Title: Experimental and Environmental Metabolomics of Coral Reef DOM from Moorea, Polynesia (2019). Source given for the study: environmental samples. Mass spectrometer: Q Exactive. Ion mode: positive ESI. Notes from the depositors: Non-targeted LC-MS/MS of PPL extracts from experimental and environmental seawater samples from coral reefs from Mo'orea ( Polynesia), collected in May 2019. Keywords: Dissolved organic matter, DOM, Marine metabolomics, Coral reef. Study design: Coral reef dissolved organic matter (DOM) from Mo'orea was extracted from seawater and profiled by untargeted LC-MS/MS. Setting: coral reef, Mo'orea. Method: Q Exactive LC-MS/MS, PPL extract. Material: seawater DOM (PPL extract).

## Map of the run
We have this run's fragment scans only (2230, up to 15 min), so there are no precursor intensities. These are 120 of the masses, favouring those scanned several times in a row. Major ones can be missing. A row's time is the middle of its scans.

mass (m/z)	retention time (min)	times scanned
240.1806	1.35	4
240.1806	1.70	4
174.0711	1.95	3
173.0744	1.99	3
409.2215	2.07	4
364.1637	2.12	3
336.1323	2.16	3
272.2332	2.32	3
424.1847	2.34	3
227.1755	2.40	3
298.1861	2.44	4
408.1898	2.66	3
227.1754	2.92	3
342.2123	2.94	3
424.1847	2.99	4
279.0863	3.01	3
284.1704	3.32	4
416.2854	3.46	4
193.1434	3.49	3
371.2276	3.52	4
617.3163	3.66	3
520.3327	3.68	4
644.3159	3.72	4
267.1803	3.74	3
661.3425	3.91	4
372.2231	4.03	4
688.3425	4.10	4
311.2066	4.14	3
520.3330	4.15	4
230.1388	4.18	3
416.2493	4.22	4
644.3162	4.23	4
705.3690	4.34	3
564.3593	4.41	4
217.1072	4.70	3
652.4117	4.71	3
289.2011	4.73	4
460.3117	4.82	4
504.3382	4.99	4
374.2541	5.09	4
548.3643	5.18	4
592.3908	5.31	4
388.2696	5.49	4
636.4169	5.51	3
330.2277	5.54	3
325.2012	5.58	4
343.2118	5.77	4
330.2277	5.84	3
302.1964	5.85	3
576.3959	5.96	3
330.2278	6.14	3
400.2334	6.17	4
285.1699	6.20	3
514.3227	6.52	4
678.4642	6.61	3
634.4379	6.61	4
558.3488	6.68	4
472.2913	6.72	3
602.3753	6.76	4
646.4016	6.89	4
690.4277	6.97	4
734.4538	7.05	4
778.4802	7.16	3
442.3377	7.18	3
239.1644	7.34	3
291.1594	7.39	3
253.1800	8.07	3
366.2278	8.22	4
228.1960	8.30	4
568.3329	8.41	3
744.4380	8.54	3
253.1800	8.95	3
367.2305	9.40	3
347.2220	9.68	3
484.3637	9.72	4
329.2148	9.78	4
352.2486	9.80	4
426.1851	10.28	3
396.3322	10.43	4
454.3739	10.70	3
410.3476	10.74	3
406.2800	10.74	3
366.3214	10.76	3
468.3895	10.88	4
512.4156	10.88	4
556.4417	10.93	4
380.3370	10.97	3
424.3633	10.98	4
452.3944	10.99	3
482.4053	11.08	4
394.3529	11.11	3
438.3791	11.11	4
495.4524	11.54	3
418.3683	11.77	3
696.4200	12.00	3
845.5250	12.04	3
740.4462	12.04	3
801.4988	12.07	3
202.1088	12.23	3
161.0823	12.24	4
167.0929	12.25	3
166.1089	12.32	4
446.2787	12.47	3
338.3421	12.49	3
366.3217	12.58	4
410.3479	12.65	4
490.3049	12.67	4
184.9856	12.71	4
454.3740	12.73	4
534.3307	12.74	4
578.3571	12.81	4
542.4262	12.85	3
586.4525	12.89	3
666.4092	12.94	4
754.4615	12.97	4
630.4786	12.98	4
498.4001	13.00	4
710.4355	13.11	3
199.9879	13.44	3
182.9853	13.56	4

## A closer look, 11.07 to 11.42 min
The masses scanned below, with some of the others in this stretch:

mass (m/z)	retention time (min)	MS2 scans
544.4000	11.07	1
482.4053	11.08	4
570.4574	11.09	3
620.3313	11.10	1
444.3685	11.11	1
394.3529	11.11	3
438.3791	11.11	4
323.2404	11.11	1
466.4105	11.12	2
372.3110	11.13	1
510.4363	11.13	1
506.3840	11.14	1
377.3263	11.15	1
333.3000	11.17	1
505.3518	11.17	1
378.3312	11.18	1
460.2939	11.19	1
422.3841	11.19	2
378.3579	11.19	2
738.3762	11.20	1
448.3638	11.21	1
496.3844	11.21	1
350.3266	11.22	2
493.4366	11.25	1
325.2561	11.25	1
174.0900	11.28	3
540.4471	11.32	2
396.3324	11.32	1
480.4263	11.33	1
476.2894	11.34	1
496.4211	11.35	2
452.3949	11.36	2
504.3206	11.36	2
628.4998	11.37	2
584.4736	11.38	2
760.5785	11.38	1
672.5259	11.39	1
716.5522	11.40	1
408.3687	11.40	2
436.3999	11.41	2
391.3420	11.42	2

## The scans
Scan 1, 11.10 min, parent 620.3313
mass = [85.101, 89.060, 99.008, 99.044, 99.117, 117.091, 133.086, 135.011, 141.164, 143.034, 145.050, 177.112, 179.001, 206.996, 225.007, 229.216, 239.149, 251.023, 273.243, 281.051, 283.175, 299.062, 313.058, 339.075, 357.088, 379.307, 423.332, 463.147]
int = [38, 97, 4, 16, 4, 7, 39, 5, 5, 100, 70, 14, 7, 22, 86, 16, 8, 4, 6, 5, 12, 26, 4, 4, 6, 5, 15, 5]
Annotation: Ion C26H54NO13S+, likely [M+NH4]+ of C26H50O13S; structure open. (p = 0.94).
Assigned peaks:
85.101 C6H13+
89.060 C4H9O2+
99.044 C5H7O2+
99.117 C7H15+
117.091 C6H13O2+
135.011 C4H7O3S+
141.164 C10H21+
143.034 C6H7O4+
145.050 C6H9O4+
177.112 C8H17O4+
179.001 C5H7O5S+
206.996 C6H7O6S+
225.007 C6H9O7S+
229.216 C14H29O2+
239.149 C10H23O6+
251.023 C8H11O7S+
273.243 C16H33O3+
281.051 C9H13O10+
283.175 C12H27O7+
299.062 C9H15O11+
313.058 C10H17O9S+
379.307 C20H43O6+
423.332 C22H47O7+
463.147 C16H31O13S+
Structure candidates for C26H50O13S [M+NH4]+, most likely first:
CCCCCCCCCCOCCOCCOCCOCCOCCOCCOC(=O)C(CC(=O)O)S(=O)(=O)O (in silico) (0.06)
CCCCCCCCCCOCCOCCOCCOCCOCCOCCOC(=O)CC(C(=O)O)S(=O)(=O)O (in silico) (0.05)
other (0.89)

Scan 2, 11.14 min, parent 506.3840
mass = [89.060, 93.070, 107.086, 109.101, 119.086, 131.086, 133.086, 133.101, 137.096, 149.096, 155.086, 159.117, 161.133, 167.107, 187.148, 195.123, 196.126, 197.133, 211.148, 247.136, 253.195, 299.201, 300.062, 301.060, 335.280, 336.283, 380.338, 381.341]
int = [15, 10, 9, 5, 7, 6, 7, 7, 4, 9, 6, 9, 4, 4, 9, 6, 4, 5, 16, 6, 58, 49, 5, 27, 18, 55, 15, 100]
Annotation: Ion formula probably C30H52NO5+.

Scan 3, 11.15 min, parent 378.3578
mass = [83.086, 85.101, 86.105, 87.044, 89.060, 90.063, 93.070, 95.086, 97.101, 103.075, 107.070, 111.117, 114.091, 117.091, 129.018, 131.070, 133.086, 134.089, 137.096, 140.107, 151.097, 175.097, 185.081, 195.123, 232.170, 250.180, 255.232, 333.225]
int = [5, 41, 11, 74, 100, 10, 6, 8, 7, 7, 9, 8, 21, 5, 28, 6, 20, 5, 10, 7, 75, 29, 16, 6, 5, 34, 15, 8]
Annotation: Ion formula probably C21H48NO4+. (p = 0.89). Class: Organooxygen compounds.
Assigned peaks:
83.086 C6H11+
85.101 C6H13+
87.044 C4H7O2+
93.070 C7H9+
95.086 C7H11+
97.101 C7H13+
103.075 C5H11O2+
107.070 C4H11O3+
111.117 C8H15+
117.091 C6H13O2+
131.070 C6H11O3+
137.096 C9H13O+
151.097 C6H15O4+

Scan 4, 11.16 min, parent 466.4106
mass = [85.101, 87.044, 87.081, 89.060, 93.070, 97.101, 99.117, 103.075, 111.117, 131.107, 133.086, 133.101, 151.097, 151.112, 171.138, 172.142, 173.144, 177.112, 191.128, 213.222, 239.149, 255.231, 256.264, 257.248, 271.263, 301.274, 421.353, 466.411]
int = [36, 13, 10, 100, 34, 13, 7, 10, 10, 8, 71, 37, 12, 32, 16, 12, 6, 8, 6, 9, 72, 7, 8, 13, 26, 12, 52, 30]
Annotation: Tentatively CCCCCCCCCCCCCCCOCCOCCOCCOCCOCCO or a related isomer (C25H52O6, [M+NH4]+). (p = 0.52).
Assigned peaks:
85.101 C6H13+
87.044 C4H7O2+
87.081 C5H11O+
93.070 C7H9+
97.101 C7H13+
99.117 C7H15+
103.075 C5H11O2+
111.117 C8H15+
131.107 C7H15O2+
151.097 C6H15O4+
151.112 C10H15O+
171.138 C10H19O2+
191.128 C9H19O4+
213.222 C14H29O+
239.149 C10H23O6+
256.264 C16H34NO+
421.353 C23H49O6+
466.411 C25H56NO6+ (precursor)
Structure candidates for C25H52O6 [M+NH4]+, most likely first:
CCCCCCCCCCCCCCCOCCOCCOCCOCCOCCO (0.44)
other (0.56)

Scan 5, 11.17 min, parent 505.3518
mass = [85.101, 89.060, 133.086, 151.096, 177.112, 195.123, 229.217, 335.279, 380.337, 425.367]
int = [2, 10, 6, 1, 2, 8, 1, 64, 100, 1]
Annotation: By mass alone: 89.060 C4H9O2+. No formula scored well. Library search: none.

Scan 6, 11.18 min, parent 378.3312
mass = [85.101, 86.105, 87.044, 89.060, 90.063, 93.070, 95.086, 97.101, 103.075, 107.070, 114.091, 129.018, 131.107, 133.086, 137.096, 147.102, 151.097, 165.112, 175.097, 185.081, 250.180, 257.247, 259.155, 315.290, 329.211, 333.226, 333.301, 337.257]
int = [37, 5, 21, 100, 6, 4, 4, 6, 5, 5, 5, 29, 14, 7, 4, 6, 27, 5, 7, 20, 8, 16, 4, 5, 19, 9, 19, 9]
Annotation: By mass alone: 151.097 C6H15O4+, 147.102 C7H15O3+, 131.107 C7H15O2+, 129.018 C5H5O4+, 103.075 C5H11O2+, 97.101 C7H13+, 89.060 C4H9O2+, 87.044 C4H7O2+, 85.101 C6H13+. No formula scored well. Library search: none.

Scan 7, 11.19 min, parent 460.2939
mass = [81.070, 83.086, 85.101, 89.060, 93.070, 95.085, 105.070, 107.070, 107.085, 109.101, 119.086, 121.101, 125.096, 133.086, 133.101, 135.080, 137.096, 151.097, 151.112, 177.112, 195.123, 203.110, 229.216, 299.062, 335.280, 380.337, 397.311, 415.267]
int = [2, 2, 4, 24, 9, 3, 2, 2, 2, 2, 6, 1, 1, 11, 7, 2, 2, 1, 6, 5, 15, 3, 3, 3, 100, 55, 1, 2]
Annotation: Ion formula probably C20H46NO8S+. The call may need more than this one scan. (p = 0.50).
Assigned peaks:
85.101 C6H13+
89.060 C4H9O2+
93.070 C7H9+
119.086 C9H11+
151.112 C10H15O+
177.112 C8H17O4+
195.123 C8H19O5+
335.280 C18H39O5+
Structure candidates for C20H42O8S [M+NH4]+, most likely first:
CCCCCCCCCCCCOCCOCCOCCOCCOS(=O)(=O)O (0.25)
other (0.75)

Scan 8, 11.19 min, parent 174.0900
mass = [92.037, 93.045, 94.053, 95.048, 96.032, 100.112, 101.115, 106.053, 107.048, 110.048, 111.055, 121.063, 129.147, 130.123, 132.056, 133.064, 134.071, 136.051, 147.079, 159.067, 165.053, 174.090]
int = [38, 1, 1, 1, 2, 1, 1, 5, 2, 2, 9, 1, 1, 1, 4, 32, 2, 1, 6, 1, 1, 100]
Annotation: Losses from the precursor: HCN to 147.079. By mass alone: 134.071 C7H8N3+, 132.056 C7H6N3+. No formula scored well. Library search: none.

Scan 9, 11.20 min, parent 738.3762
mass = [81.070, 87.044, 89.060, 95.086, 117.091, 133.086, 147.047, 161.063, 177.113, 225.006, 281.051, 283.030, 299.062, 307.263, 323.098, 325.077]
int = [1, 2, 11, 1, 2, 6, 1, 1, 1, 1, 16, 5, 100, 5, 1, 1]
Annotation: By mass alone: 89.060 C4H9O2+. No formula scored well. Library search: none.

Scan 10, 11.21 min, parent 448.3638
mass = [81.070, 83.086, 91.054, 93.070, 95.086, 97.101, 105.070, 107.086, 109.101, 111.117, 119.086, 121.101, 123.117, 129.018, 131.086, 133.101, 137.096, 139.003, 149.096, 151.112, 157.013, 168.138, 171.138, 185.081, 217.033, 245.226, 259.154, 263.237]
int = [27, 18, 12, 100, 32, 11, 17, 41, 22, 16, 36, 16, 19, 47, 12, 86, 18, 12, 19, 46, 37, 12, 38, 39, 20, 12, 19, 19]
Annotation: Ion C24H50NO6+, likely [M+NH4]+ of C24H46O6; structure open. This scan alone may not settle the call. (p = 0.90).
Assigned peaks:
81.070 C6H9+
83.086 C6H11+
91.054 C7H7+
93.070 C7H9+
95.086 C7H11+
97.101 C7H13+
105.070 C8H9+
107.086 C8H11+
109.101 C8H13+
111.117 C8H15+
119.086 C9H11+
121.101 C9H13+
123.117 C9H15+
129.018 C5H5O4+
131.086 C10H11+
137.096 C9H13O+
149.096 C10H13O+
151.112 C10H15O+
168.138 C10H18NO+
171.138 C10H19O2+
185.081 C9H13O4+
245.226 C18H29+

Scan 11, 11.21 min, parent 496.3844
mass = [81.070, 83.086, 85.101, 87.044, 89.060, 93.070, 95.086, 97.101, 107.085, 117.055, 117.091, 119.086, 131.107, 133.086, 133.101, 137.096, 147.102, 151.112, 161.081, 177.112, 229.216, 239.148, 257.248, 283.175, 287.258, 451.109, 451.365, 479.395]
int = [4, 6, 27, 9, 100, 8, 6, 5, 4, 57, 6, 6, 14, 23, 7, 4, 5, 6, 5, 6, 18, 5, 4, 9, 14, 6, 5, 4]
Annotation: Ion C25H54NO8+, likely [M+NH4]+ of C25H50O8; structure open. (p = 0.92).
Assigned peaks:
81.070 C6H9+
83.086 C6H11+
85.101 C6H13+
87.044 C4H7O2+
89.060 C4H9O2+
93.070 C7H9+
95.086 C7H11+
97.101 C7H13+
107.085 C8H11+
117.055 C5H9O3+
117.091 C6H13O2+
119.086 C9H11+
131.107 C7H15O2+
147.102 C7H15O3+
151.112 C10H15O+
161.081 C7H13O4+
177.112 C8H17O4+
229.216 C14H29O2+
239.148 C10H23O6+
257.248 C16H33O2+
283.175 C12H27O7+
287.258 C17H35O3+

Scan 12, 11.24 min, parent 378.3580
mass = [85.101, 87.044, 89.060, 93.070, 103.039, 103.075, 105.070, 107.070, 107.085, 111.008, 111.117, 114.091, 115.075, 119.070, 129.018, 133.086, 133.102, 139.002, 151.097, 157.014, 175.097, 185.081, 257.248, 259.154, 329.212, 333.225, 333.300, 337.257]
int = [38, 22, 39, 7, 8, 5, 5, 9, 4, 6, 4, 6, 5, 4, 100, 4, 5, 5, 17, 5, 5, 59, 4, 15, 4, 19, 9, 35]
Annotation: Ion formula probably C21H48NO4+. This scan alone may not settle the call.

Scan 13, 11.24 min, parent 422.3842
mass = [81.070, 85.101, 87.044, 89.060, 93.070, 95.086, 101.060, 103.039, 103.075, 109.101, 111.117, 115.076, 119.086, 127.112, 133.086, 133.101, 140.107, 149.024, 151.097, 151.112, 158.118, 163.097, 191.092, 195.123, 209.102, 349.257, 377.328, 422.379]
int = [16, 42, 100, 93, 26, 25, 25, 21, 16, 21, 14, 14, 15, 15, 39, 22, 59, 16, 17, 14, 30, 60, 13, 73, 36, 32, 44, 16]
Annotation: Ion formula probably C23H52NO5+. This scan alone may not settle the call. (p = 0.67).
Assigned peaks:
81.070 C6H9+
85.101 C6H13+
87.044 C4H7O2+
93.070 C7H9+
95.086 C7H11+
101.060 C5H9O2+
103.039 C4H7O3+
103.075 C5H11O2+
109.101 C8H13+
111.117 C8H15+
115.076 C6H11O2+
119.086 C9H11+
127.112 C8H15O+
151.097 C6H15O4+
151.112 C10H15O+
158.118 C8H16NO2+
163.097 C7H15O4+
195.123 C8H19O5+

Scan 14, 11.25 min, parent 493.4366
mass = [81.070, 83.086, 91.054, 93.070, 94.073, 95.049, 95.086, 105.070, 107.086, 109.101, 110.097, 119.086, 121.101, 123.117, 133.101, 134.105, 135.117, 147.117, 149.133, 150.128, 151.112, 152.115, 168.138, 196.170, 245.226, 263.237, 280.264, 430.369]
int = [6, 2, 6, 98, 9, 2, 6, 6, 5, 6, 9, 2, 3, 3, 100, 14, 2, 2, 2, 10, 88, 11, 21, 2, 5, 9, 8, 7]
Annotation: Ion formula probably C30H57N2O3+. Another ion of the same compound would help confirm this. (p = 0.88).
Assigned peaks:
81.070 C6H9+
91.054 C7H7+
93.070 C7H9+
95.086 C7H11+
105.070 C8H9+
107.086 C8H11+
109.101 C8H13+
110.097 C7H12N+
150.128 C10H16N+
151.112 C10H15O+
168.138 C10H18NO+
245.226 C18H29+
263.237 C18H31O+
280.264 C18H34NO+
430.369 C28H48NO2+

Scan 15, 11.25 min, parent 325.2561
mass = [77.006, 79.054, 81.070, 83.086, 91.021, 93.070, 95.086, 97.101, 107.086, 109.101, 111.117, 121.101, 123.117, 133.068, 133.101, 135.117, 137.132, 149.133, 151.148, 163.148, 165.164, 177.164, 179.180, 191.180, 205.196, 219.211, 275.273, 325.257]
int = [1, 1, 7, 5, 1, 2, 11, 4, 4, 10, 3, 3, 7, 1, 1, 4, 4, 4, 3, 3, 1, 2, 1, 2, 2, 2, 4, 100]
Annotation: Ion formula probably C20H37OS+. (p = 0.53).
Assigned peaks:
77.006 C2H5OS+
79.054 C6H7+
81.070 C6H9+
83.086 C6H11+
91.021 C3H7OS+
93.070 C7H9+
95.086 C7H11+
97.101 C7H13+
107.086 C8H11+
109.101 C8H13+
111.117 C8H15+
121.101 C9H13+
123.117 C9H15+
133.068 C6H13OS+
135.117 C10H15+
137.132 C10H17+
149.133 C11H17+
151.148 C11H19+
163.148 C12H19+
165.164 C12H21+
177.164 C13H21+
179.180 C13H23+
191.180 C14H23+
205.196 C15H25+
219.211 C16H27+
275.273 C20H35+
325.257 C20H37OS+ (precursor)

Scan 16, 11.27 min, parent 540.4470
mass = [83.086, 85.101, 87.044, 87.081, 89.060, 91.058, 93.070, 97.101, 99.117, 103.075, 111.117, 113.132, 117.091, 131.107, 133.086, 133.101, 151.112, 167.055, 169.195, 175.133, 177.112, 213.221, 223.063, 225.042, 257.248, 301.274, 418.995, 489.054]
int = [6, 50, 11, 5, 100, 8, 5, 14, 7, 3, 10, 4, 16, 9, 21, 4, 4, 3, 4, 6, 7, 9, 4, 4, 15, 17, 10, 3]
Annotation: Tentatively CCCCCCCCCCCCCCOCCOCCOCCOCCOCCOCCOCCO or a related isomer (C28H58O8, [M+NH4]+). (p = 0.52).
Assigned peaks:
83.086 C6H11+
85.101 C6H13+
87.044 C4H7O2+
87.081 C5H11O+
93.070 C7H9+
97.101 C7H13+
99.117 C7H15+
111.117 C8H15+
117.091 C6H13O2+
131.107 C7H15O2+
175.133 C9H19O3+
213.221 C14H29O+
257.248 C16H33O2+
Structure candidates for C28H58O8 [M+NH4]+, most likely first:
CCCCCCCCCCCCCCOCCOCCOCCOCCOCCOCCOCCO (0.16)
CCCCCCCCCCCCOCC(C)OCC(C)OCCOCCOCCOCCOCCO (0.06)
other (0.78)

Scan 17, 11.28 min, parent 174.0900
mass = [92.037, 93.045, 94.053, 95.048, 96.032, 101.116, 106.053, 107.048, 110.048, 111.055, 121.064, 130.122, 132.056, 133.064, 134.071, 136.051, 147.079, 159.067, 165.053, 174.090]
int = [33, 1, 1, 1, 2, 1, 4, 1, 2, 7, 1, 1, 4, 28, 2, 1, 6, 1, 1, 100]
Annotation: Losses from the precursor: HCN to 147.079. By mass alone: 134.071 C7H8N3+, 132.056 C7H6N3+. No formula scored well. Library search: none.

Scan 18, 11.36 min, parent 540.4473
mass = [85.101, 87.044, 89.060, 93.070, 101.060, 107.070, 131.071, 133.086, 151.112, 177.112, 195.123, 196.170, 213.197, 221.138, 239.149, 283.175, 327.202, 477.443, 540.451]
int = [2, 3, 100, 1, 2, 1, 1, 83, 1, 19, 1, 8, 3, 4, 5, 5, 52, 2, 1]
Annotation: Tentatively CCCCCCCCCCCCCCOCCOCCOCCOCCOCCOCCOCCO or a related isomer (C28H58O8, [M+NH4]+). (p = 0.60).
Assigned peaks:
196.170 C12H22NO+
239.149 C10H23O6+
283.175 C12H27O7+
327.202 C14H31O8+
540.451 C28H62NO8+ (precursor)

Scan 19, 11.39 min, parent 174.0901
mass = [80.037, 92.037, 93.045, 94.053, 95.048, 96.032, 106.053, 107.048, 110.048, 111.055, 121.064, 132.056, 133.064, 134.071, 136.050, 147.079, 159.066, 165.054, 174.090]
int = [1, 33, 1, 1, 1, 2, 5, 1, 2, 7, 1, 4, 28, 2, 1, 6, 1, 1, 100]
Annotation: Losses from the precursor: HCN to 147.079. By mass alone: 134.071 C7H8N3+, 132.056 C7H6N3+. No formula scored well. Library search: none.

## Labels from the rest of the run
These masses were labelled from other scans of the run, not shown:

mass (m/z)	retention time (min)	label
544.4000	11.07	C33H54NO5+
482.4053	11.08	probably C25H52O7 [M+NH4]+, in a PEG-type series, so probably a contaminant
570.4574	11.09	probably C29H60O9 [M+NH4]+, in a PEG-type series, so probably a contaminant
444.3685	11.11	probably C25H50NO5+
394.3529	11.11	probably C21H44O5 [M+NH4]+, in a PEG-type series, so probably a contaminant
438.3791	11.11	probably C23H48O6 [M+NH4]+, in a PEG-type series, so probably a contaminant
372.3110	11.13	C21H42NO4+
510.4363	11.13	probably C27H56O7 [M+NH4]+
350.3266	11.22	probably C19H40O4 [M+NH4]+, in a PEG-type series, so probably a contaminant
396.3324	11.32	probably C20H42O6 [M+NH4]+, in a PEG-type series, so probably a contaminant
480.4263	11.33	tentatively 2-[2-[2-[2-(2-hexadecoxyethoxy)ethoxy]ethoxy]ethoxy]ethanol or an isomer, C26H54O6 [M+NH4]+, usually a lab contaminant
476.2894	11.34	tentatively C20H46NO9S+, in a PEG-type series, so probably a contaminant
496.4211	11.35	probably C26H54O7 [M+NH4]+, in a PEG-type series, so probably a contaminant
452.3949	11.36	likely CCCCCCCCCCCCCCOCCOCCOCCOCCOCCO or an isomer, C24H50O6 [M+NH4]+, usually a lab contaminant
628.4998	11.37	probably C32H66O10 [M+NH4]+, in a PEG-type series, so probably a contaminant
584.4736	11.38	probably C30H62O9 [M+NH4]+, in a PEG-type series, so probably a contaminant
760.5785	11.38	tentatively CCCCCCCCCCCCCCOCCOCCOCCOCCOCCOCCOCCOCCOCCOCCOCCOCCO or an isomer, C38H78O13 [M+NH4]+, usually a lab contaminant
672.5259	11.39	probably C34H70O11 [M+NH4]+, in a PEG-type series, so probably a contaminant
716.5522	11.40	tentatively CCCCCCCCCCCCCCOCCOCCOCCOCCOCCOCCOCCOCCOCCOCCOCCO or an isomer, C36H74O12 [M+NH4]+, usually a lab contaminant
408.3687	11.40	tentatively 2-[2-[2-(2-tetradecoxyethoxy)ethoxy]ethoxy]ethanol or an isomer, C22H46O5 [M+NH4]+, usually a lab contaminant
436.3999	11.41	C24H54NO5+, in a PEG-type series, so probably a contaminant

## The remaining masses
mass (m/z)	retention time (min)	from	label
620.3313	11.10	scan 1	probably C26H50O13S [M+NH4]+
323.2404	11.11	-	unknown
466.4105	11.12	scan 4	tentatively CCCCCCCCCCCCCCCOCCOCCOCCOCCOCCO or an isomer, C25H52O6 [M+NH4]+, usually a lab contaminant
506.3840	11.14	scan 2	tentatively C30H52NO5+
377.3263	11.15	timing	probably [M+H]+ of the molecule that gives 394.3529 (C21H44O5), in a PEG-type series, so probably a contaminant
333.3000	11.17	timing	probably [M+H]+ of the molecule that gives 350.3266 (C19H40O4), in a PEG-type series, so probably a contaminant
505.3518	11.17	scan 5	unknown
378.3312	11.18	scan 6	unknown
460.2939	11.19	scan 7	tentatively C20H46NO8S+
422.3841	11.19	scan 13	tentatively C23H52NO5+
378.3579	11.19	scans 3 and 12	tentatively C21H48NO4+
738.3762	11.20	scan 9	unknown
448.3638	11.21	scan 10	probably C24H46O6 [M+NH4]+
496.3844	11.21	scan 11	probably C25H50O8 [M+NH4]+
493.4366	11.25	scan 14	tentatively C30H57N2O3+
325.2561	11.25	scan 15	tentatively C20H37OS+
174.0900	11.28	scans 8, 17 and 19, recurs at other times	unknown (perhaps background, or a peak's tail)
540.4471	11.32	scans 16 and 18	tentatively CCCCCCCCCCCCCCOCCOCCOCCOCCOCCOCCOCCO or an isomer, C28H58O8 [M+NH4]+, usually a lab contaminant
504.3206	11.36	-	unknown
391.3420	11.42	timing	probably [M+H]+ of the molecule that gives 408.3687 (C22H46O5), usually a lab contaminant

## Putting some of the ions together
- At 11.11 min, 2 masses probably come from one molecule, C21H44O5, in a PEG-type series, so probably a contaminant: 394.3529 [M+NH4]+ and 377.3263 [M+H]+.
- At 11.22 min, 2 masses probably come from one molecule, C19H40O4, in a PEG-type series, so probably a contaminant: 350.3266 [M+NH4]+ and 333.3000 [M+H]+.
- At 11.40 min, 2 masses probably come from one molecule, tentatively 2-[2-[2-(2-tetradecoxyethoxy)ethoxy]ethoxy]ethanol or an isomer (C22H46O5), usually a lab contaminant: 408.3687 [M+NH4]+ and 391.3420 [M+H]+.